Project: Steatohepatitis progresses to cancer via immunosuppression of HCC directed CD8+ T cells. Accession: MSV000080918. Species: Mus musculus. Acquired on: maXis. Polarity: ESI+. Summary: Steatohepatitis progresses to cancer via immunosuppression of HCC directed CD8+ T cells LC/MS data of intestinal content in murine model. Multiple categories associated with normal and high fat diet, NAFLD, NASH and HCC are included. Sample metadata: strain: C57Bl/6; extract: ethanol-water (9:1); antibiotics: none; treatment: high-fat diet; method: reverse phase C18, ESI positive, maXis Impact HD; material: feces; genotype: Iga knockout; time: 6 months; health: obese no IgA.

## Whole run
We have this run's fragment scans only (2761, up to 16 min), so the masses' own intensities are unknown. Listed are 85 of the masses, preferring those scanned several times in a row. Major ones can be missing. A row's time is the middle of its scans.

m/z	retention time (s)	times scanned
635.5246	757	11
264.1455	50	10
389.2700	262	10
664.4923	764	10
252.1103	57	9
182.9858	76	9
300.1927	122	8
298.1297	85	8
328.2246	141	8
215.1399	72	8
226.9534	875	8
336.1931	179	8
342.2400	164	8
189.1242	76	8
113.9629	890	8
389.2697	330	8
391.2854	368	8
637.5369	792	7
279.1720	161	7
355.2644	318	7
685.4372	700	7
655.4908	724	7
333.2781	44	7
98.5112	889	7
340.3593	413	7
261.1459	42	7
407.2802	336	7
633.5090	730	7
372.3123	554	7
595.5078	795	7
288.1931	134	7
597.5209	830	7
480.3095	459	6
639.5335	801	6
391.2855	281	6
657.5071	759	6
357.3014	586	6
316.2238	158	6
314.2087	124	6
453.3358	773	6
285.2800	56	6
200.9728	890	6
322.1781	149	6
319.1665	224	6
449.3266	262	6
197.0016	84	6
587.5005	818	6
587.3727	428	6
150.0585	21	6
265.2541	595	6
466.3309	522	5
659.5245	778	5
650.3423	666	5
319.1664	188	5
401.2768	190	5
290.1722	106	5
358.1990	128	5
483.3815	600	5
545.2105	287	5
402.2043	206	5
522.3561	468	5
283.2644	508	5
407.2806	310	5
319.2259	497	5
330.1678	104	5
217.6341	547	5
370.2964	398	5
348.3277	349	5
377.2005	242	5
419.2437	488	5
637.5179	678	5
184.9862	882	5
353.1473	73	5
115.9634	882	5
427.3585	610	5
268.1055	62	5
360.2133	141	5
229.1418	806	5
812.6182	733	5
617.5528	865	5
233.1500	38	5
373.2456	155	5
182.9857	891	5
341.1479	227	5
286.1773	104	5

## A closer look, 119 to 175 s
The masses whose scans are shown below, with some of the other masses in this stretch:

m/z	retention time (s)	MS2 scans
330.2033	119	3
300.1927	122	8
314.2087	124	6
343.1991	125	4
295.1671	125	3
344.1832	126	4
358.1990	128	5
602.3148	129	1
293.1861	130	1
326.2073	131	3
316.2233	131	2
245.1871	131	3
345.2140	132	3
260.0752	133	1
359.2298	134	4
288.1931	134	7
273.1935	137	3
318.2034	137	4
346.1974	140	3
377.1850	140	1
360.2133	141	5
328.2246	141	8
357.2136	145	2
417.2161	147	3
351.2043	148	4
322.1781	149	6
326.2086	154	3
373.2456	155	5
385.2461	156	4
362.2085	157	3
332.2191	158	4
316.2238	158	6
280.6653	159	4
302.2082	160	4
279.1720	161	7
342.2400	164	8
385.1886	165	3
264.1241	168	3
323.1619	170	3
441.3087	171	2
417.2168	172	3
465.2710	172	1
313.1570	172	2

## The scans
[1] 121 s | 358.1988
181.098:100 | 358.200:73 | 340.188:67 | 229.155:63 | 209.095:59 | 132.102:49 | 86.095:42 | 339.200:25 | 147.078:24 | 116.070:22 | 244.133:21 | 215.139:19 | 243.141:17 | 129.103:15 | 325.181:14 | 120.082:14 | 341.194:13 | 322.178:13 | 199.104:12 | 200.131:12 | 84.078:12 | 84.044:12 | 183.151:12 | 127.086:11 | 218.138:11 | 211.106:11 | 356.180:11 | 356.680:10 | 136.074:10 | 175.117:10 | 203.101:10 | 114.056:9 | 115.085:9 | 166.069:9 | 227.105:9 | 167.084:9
Likely formula C16H27N3O6 ([M+H]+, ion C16H28N3O6+). Estimated probability 0.82.
Annotated peaks:
m/z 358.200 C16H28N3O6+ precursor
m/z 340.188 C16H26N3O5+ (loss of H2O)
m/z 322.178 C16H24N3O4+ (loss of 2 H2O)
m/z 244.133 C15H18NO2+
m/z 229.155 C11H21N2O3+
m/z 218.138 C10H20NO4+
m/z 215.139 C10H19N2O3+
m/z 211.106 C10H15N2O3+
m/z 209.095 C13H11N3+•
m/z 203.101 C8H15N2O4+
m/z 200.131 C13H16N2+•
m/z 181.098 C9H13N2O2+
m/z 132.102 C6H14NO2+
m/z 129.103 C6H13N2O+
m/z 127.086 C6H11N2O+
m/z 116.070 C5H10NO2+
m/z 114.056 C5H8NO2+
m/z 84.044 C4H6NO+

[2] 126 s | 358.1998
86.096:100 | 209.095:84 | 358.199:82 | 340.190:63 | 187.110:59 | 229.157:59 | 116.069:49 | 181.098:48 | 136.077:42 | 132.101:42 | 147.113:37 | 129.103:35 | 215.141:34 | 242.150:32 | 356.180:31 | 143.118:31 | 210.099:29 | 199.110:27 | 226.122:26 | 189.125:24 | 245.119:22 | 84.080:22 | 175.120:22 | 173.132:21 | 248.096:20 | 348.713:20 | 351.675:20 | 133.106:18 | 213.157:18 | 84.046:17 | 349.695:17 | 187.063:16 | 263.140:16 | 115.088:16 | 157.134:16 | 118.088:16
Best ion formula, uncertain: C16H28N3O6+. A better scan would help confirm this. Estimated probability 0.89.
Annotated peaks:
m/z 358.199 C16H28N3O6+ precursor
m/z 263.140 C14H19N2O3+
m/z 242.150 C11H20N3O3+
m/z 229.157 C14H19N3+•
m/z 226.122 C15H16NO+
m/z 215.141 C10H19N2O3+
m/z 199.110 C14H15O+
m/z 189.125 C11H15N3+•
m/z 187.110 C11H13N3+•
m/z 187.063 C11H9NO2+•
m/z 181.098 C9H13N2O2+
m/z 173.132 C13H17+
m/z 157.134 C8H17N2O+
m/z 147.113 C6H15N2O2+
m/z 143.118 C7H15N2O+
m/z 129.103 C6H13N2O+
m/z 86.096 C5H12N+
m/z 84.080 C5H10N+
Candidates for C16H27N3O6 [M+H]+, with the chance of each:
Pro-Glu-Ile, CCC(C)C(NC(=O)C(CCC(=O)O)NC(=O)C1CCCN1)C(=O)O: 13%
not listed: 87%

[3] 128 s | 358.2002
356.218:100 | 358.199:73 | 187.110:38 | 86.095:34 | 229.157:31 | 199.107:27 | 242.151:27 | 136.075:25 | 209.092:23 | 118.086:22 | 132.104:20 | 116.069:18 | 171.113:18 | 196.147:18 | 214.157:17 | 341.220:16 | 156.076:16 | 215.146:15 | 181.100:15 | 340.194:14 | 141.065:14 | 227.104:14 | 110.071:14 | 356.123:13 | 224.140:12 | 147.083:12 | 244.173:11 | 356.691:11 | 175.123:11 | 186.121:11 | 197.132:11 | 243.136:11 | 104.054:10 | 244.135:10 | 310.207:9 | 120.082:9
Best ion formula, uncertain: C16H28N3O6+. A better scan would help confirm this. Estimated probability 0.70.
Annotated peaks:
m/z 358.199 C16H28N3O6+ precursor
m/z 243.136 C14H17N3O+•
m/z 229.157 C14H19N3+•
m/z 227.104 C10H15N2O4+
m/z 224.140 C11H18N3O2+
m/z 209.092 C10H13N2O3+
m/z 199.107 C9H15N2O3+
m/z 197.132 C15H17+
m/z 187.110 C11H13N3+•
m/z 181.100 C14H13+
m/z 175.123 C11H15N2+
m/z 171.113 C8H15N2O2+
m/z 156.076 C6H10N3O2+
m/z 136.075 C8H10NO+
m/z 120.082 C8H10N+
m/z 118.086 C5H12NO2+
m/z 110.071 C5H8N3+
Candidates for C16H27N3O6 [M+H]+, with the chance of each:
Glu-Pro-Leu, CC(C)CC(NC(=O)C1CCCN1C(=O)C(N)CCC(=O)O)C(=O)O: 6%
Glu-Pro-Ile, CCC(C)C(NC(=O)C1CCCN1C(=O)C(N)CCC(=O)O)C(=O)O: 5%
Pro-Glu-Ile, CCC(C)C(NC(=O)C(CCC(=O)O)NC(=O)C1CCCN1)C(=O)O: 4%
Glu-Leu-Pro, CC(C)CC(NC(=O)C(N)CCC(=O)O)C(=O)N1CCCC1C(=O)O: 4%
not listed: 81%

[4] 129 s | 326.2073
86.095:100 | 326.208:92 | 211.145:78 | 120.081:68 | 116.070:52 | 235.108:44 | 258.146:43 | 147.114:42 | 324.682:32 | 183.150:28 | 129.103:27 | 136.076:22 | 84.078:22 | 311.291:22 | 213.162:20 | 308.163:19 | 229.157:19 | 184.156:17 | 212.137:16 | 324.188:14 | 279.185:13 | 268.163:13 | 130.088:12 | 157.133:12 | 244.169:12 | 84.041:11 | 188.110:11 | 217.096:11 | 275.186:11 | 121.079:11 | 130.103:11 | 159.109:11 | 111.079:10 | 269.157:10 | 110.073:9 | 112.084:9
Best ion formula, uncertain: C16H28N3O4+. A better scan would help confirm this.

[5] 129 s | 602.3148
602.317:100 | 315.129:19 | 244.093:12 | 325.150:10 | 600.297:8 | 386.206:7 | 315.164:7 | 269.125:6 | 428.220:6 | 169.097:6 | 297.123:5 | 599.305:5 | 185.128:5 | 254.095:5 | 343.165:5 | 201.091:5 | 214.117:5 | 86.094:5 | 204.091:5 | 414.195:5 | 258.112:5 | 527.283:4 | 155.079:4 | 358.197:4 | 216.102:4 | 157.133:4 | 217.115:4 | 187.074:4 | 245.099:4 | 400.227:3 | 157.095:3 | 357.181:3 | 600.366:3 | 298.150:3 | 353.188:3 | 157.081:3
Likely formula C25H43N7O10 ([M+H]+, ion C25H44N7O10+). A better scan would help confirm this. Estimated probability 0.83.
Annotated peaks:
m/z 602.317 C25H44N7O10+ precursor
m/z 527.283 C23H39N6O8+ (loss of C2H5NO2)
m/z 428.220 C23H30N3O5+
m/z 414.195 C12H28N7O9+
m/z 400.227 C15H34N3O9+
m/z 358.197 C16H28N3O6+
m/z 343.165 C16H25NO7+•
m/z 297.123 C17H17N2O3+
m/z 258.112 C15H16NO3+
m/z 254.095 C19H12N+
m/z 216.102 C13H14NO2+
m/z 201.091 C13H13O2+
m/z 187.074 C10H9N3O+•
m/z 185.128 C9H17N2O2+
m/z 169.097 C8H13N2O2+
m/z 157.133 C8H17N2O+

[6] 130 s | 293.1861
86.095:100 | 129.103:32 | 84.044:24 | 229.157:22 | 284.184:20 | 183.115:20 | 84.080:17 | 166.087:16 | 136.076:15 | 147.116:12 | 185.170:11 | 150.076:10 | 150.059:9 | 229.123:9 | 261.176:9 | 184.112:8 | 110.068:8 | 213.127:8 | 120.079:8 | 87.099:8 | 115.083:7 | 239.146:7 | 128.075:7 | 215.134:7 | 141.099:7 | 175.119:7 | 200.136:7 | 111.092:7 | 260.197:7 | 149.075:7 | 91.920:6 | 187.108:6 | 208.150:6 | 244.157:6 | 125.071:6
Low-mass fragments fit 136.076 C8H10NO+, 129.103 C6H13N2O+, 111.092 C6H11N2+, 84.080 C5H10N+, 84.044 C4H6NO+. Formula: undetermined. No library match.

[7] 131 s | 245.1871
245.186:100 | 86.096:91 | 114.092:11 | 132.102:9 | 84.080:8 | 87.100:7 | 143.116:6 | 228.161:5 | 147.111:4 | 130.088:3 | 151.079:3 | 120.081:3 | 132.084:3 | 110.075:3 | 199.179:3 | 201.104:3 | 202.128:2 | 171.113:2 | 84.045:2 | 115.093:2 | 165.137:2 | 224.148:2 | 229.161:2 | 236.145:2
Likely H-Ile-Leu-OH, CCC(C)C(N)C(=O)NC(CC(C)C)C(=O)O or a close isomer (C12H24N2O3, [M+H]+). Estimated probability 0.76.
Annotated peaks:
m/z 245.186 C12H25N2O3+ precursor
m/z 228.161 C12H22NO3+ (loss of NH3)
m/z 132.102 C6H14NO2+
m/z 114.092 C6H12NO+
m/z 86.096 C5H12N+
m/z 84.080 C5H10N+

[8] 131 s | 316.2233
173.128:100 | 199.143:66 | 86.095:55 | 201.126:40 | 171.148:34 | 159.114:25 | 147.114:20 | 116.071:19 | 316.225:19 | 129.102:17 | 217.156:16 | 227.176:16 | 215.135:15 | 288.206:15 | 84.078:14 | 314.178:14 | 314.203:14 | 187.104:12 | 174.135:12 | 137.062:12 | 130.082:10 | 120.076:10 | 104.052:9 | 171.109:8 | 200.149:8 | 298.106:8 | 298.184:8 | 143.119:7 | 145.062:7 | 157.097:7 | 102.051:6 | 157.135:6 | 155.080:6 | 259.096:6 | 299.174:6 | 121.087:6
Best ion formula, uncertain: C15H30N3O4+. A better scan would help confirm this.

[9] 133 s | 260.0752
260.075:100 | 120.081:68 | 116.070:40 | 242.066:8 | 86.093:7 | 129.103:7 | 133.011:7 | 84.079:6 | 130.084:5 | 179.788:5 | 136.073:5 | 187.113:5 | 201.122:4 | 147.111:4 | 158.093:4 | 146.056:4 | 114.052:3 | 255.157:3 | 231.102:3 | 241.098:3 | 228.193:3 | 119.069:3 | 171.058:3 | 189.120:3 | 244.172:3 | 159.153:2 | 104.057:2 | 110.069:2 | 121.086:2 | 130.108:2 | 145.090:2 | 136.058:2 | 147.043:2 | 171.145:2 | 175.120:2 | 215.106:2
Low-mass fragments fit 120.081 C8H10N+, 116.070 C5H10NO2+. Candidate ion formulas, none certain: C8H15NNaO7+, score 0.16; C14H14NO2S+, score 0.09. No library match.

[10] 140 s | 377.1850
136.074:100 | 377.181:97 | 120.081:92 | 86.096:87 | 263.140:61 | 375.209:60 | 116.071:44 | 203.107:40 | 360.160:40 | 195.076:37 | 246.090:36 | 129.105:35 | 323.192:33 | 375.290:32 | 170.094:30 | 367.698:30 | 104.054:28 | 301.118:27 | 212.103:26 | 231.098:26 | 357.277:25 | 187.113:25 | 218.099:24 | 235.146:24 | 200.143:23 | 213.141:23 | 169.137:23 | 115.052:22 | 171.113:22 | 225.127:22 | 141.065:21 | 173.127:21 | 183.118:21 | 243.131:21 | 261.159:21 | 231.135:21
Best ion formula, uncertain: C18H25N4O5+. A better scan would help confirm this. Estimated probability 0.62.
Annotated peaks:
m/z 377.181 C18H25N4O5+ precursor
m/z 301.118 C16H17N2O4+ (loss of C2H8N2O)
m/z 263.140 C14H19N2O3+
m/z 261.159 C15H21N2O2+
m/z 231.135 C10H19N2O4+
m/z 231.098 C9H15N2O5+
m/z 225.127 C16H17O+
m/z 212.103 C9H14N3O3+
m/z 203.107 C13H15O2+
m/z 200.143 C14H18N+
m/z 195.076 C9H11N2O3+
m/z 183.118 C14H15+
m/z 173.127 C8H17N2O2+
m/z 171.113 C8H15N2O2+
m/z 141.065 C6H9N2O2+
m/z 136.074 C6H8N4+•
m/z 120.081 C8H10N+
m/z 116.071 C5H10NO2+
m/z 86.096 C5H12N+

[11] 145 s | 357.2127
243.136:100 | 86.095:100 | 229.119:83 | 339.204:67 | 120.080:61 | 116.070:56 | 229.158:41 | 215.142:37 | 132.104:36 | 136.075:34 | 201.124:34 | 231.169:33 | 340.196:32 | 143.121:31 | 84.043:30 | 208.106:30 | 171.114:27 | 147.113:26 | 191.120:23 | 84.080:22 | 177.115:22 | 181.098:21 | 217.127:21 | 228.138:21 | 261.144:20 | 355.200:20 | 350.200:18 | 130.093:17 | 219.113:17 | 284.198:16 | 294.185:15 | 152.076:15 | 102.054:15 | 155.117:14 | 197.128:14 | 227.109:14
Best ion formula, uncertain: C16H29N4O5+. This spectrum alone may not be enough to confirm it. Estimated probability 0.76.
Annotated peaks:
m/z 339.204 C16H27N4O4+ (loss of H2O)
m/z 284.198 C14H26N3O3+ (loss of C2H3NO2)
m/z 261.144 C11H21N2O5+ (loss of C5H8N2)
m/z 243.136 C11H19N2O4+
m/z 229.158 C14H19N3+•
m/z 229.119 C10H17N2O4+
m/z 228.138 C15H18NO+
m/z 201.124 C9H17N2O3+
m/z 197.128 C10H17N2O2+
m/z 181.098 C9H13N2O2+
m/z 177.115 C11H15NO+•
m/z 155.117 C8H15N2O+
m/z 147.113 C6H15N2O2+
m/z 136.075 C8H10NO+
m/z 116.070 C5H10NO2+
m/z 84.080 C5H10N+
m/z 84.043 C4H6NO+

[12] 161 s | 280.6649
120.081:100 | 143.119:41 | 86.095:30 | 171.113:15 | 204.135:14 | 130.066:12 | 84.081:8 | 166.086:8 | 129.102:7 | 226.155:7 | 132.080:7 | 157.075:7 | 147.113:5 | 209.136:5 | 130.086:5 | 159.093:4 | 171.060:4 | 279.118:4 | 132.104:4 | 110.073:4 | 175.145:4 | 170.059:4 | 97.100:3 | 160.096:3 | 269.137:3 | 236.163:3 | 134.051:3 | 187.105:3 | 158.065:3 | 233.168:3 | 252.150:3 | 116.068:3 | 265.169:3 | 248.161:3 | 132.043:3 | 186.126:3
Formula: undetermined. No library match.

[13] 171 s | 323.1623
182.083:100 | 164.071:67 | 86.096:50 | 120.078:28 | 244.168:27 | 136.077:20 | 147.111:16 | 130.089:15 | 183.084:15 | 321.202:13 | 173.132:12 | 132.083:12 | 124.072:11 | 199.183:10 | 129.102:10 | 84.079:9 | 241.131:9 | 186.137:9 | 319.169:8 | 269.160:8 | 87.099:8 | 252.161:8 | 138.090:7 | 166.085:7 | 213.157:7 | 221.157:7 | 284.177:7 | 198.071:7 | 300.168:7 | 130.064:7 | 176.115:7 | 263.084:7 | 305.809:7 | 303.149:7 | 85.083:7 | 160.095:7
Best ion formula, uncertain: C16H23N2O5+. A better scan would help confirm this.

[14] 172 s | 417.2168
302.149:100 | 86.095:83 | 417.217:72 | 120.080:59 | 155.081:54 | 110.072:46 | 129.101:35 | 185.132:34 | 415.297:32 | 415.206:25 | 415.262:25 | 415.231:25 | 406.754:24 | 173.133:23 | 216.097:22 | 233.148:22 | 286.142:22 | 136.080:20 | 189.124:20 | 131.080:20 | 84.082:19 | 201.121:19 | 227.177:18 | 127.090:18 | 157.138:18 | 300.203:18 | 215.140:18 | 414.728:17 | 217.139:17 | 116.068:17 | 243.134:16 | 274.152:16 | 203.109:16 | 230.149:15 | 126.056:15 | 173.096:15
Low-mass fragments fit 173.133 C13H17+, 86.095 C5H12N+. Formula: undetermined. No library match.

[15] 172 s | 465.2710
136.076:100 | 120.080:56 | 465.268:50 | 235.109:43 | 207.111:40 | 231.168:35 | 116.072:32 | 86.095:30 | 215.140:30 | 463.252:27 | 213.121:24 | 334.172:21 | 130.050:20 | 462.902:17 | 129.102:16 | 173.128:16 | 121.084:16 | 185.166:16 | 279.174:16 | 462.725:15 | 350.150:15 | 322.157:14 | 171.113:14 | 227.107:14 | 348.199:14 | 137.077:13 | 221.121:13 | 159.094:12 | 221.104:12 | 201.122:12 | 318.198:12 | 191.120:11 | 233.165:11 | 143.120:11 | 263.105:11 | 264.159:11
Likely formula C23H36N4O6 ([M+H]+, ion C23H37N4O6+). A better scan would help confirm this. Estimated probability 0.90.
Annotated peaks:
m/z 465.268 C23H37N4O6+ precursor
m/z 322.157 C21H22O3+•
m/z 318.198 C21H24N3+
m/z 279.174 C20H23O+
m/z 264.159 C15H22NO3+
m/z 235.109 C12H15N2O3+
m/z 233.165 C14H21N2O+
m/z 227.107 C15H15O2+
m/z 221.121 C16H15N+•
m/z 221.104 C10H13N4O2+
m/z 215.140 C10H19N2O3+
m/z 207.111 C11H15N2O2+
m/z 185.166 C10H21N2O+
m/z 173.128 C8H17N2O2+
m/z 171.113 C8H15N2O2+
m/z 136.076 C8H10NO+
m/z 130.050 C5H8NO3+
m/z 129.102 C6H13N2O+
m/z 120.080 C8H10N+
m/z 116.072 C5H10NO2+

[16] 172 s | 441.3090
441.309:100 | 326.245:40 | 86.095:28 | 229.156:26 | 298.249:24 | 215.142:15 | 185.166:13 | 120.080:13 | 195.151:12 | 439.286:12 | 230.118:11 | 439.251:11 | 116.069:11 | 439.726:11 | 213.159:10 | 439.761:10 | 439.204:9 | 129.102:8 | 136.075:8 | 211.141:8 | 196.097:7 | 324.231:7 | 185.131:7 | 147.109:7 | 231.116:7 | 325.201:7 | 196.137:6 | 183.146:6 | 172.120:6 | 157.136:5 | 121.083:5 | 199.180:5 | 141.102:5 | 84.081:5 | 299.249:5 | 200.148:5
Likely formula C22H40N4O5 ([M+H]+, ion C22H41N4O5+). Estimated probability 0.89.
Annotated peaks:
m/z 441.309 C22H41N4O5+ precursor
m/z 299.249 C20H31N2+
m/z 298.249 C16H32N3O2+
m/z 231.116 C18H15+
m/z 230.118 C14H16NO2+
m/z 229.156 C14H19N3+•
m/z 215.142 C15H19O+
m/z 213.159 C11H21N2O2+
m/z 211.141 C6H19N4O4+
m/z 199.180 C11H23N2O+
m/z 196.097 C10H14NO3+
m/z 185.166 C10H21N2O+
m/z 141.102 C7H13N2O+
m/z 129.102 C6H13N2O+
m/z 120.080 C8H10N+
m/z 84.081 C5H10N+

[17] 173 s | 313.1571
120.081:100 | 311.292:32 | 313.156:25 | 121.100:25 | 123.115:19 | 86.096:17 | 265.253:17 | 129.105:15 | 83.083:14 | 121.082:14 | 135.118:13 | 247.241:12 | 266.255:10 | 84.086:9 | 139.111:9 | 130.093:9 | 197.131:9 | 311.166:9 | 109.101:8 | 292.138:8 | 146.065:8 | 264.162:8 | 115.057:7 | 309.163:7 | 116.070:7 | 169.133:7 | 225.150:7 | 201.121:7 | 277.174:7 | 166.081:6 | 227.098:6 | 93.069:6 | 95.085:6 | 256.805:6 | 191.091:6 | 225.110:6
The ion is C18H21N2O3+. A better scan would help confirm this.

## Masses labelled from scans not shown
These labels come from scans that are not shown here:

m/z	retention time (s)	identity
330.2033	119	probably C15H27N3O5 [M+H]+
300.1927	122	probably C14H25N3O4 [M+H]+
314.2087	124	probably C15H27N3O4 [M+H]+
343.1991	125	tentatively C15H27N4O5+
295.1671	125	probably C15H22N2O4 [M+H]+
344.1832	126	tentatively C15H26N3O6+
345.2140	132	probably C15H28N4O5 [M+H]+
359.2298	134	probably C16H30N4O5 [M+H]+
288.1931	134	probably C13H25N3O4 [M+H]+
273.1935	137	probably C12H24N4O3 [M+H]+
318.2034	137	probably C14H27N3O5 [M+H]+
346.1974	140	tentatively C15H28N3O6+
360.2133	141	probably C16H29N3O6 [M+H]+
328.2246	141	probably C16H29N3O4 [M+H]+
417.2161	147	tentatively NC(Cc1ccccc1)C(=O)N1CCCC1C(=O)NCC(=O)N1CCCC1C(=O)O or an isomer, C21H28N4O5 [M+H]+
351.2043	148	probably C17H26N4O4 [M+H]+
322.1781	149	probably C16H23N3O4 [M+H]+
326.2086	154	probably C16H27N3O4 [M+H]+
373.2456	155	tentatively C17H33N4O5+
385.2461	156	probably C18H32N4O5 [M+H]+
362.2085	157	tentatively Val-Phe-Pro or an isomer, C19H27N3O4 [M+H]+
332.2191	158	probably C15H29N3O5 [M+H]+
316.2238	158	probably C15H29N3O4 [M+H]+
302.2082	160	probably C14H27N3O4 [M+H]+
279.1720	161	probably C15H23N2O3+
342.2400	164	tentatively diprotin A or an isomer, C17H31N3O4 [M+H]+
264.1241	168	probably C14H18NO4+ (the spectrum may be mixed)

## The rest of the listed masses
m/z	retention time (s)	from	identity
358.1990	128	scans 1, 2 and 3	probably C16H27N3O6 [M+H]+
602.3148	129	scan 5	probably C25H43N7O10 [M+H]+
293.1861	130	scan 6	unassigned
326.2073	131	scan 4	tentatively C16H28N3O4+
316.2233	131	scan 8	tentatively C15H30N3O4+
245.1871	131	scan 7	likely H-Ile-Leu-OH or an isomer, C12H24N2O3 [M+H]+
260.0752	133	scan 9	unassigned
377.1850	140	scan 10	tentatively C18H25N4O5+
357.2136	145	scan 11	tentatively C16H29N4O5+
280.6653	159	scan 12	unassigned
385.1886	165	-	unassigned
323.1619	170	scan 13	tentatively C16H23N2O5+
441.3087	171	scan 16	probably C22H40N4O5 [M+H]+
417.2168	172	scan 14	unassigned
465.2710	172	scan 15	probably C23H36N4O6 [M+H]+
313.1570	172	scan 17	probably C18H21N2O3+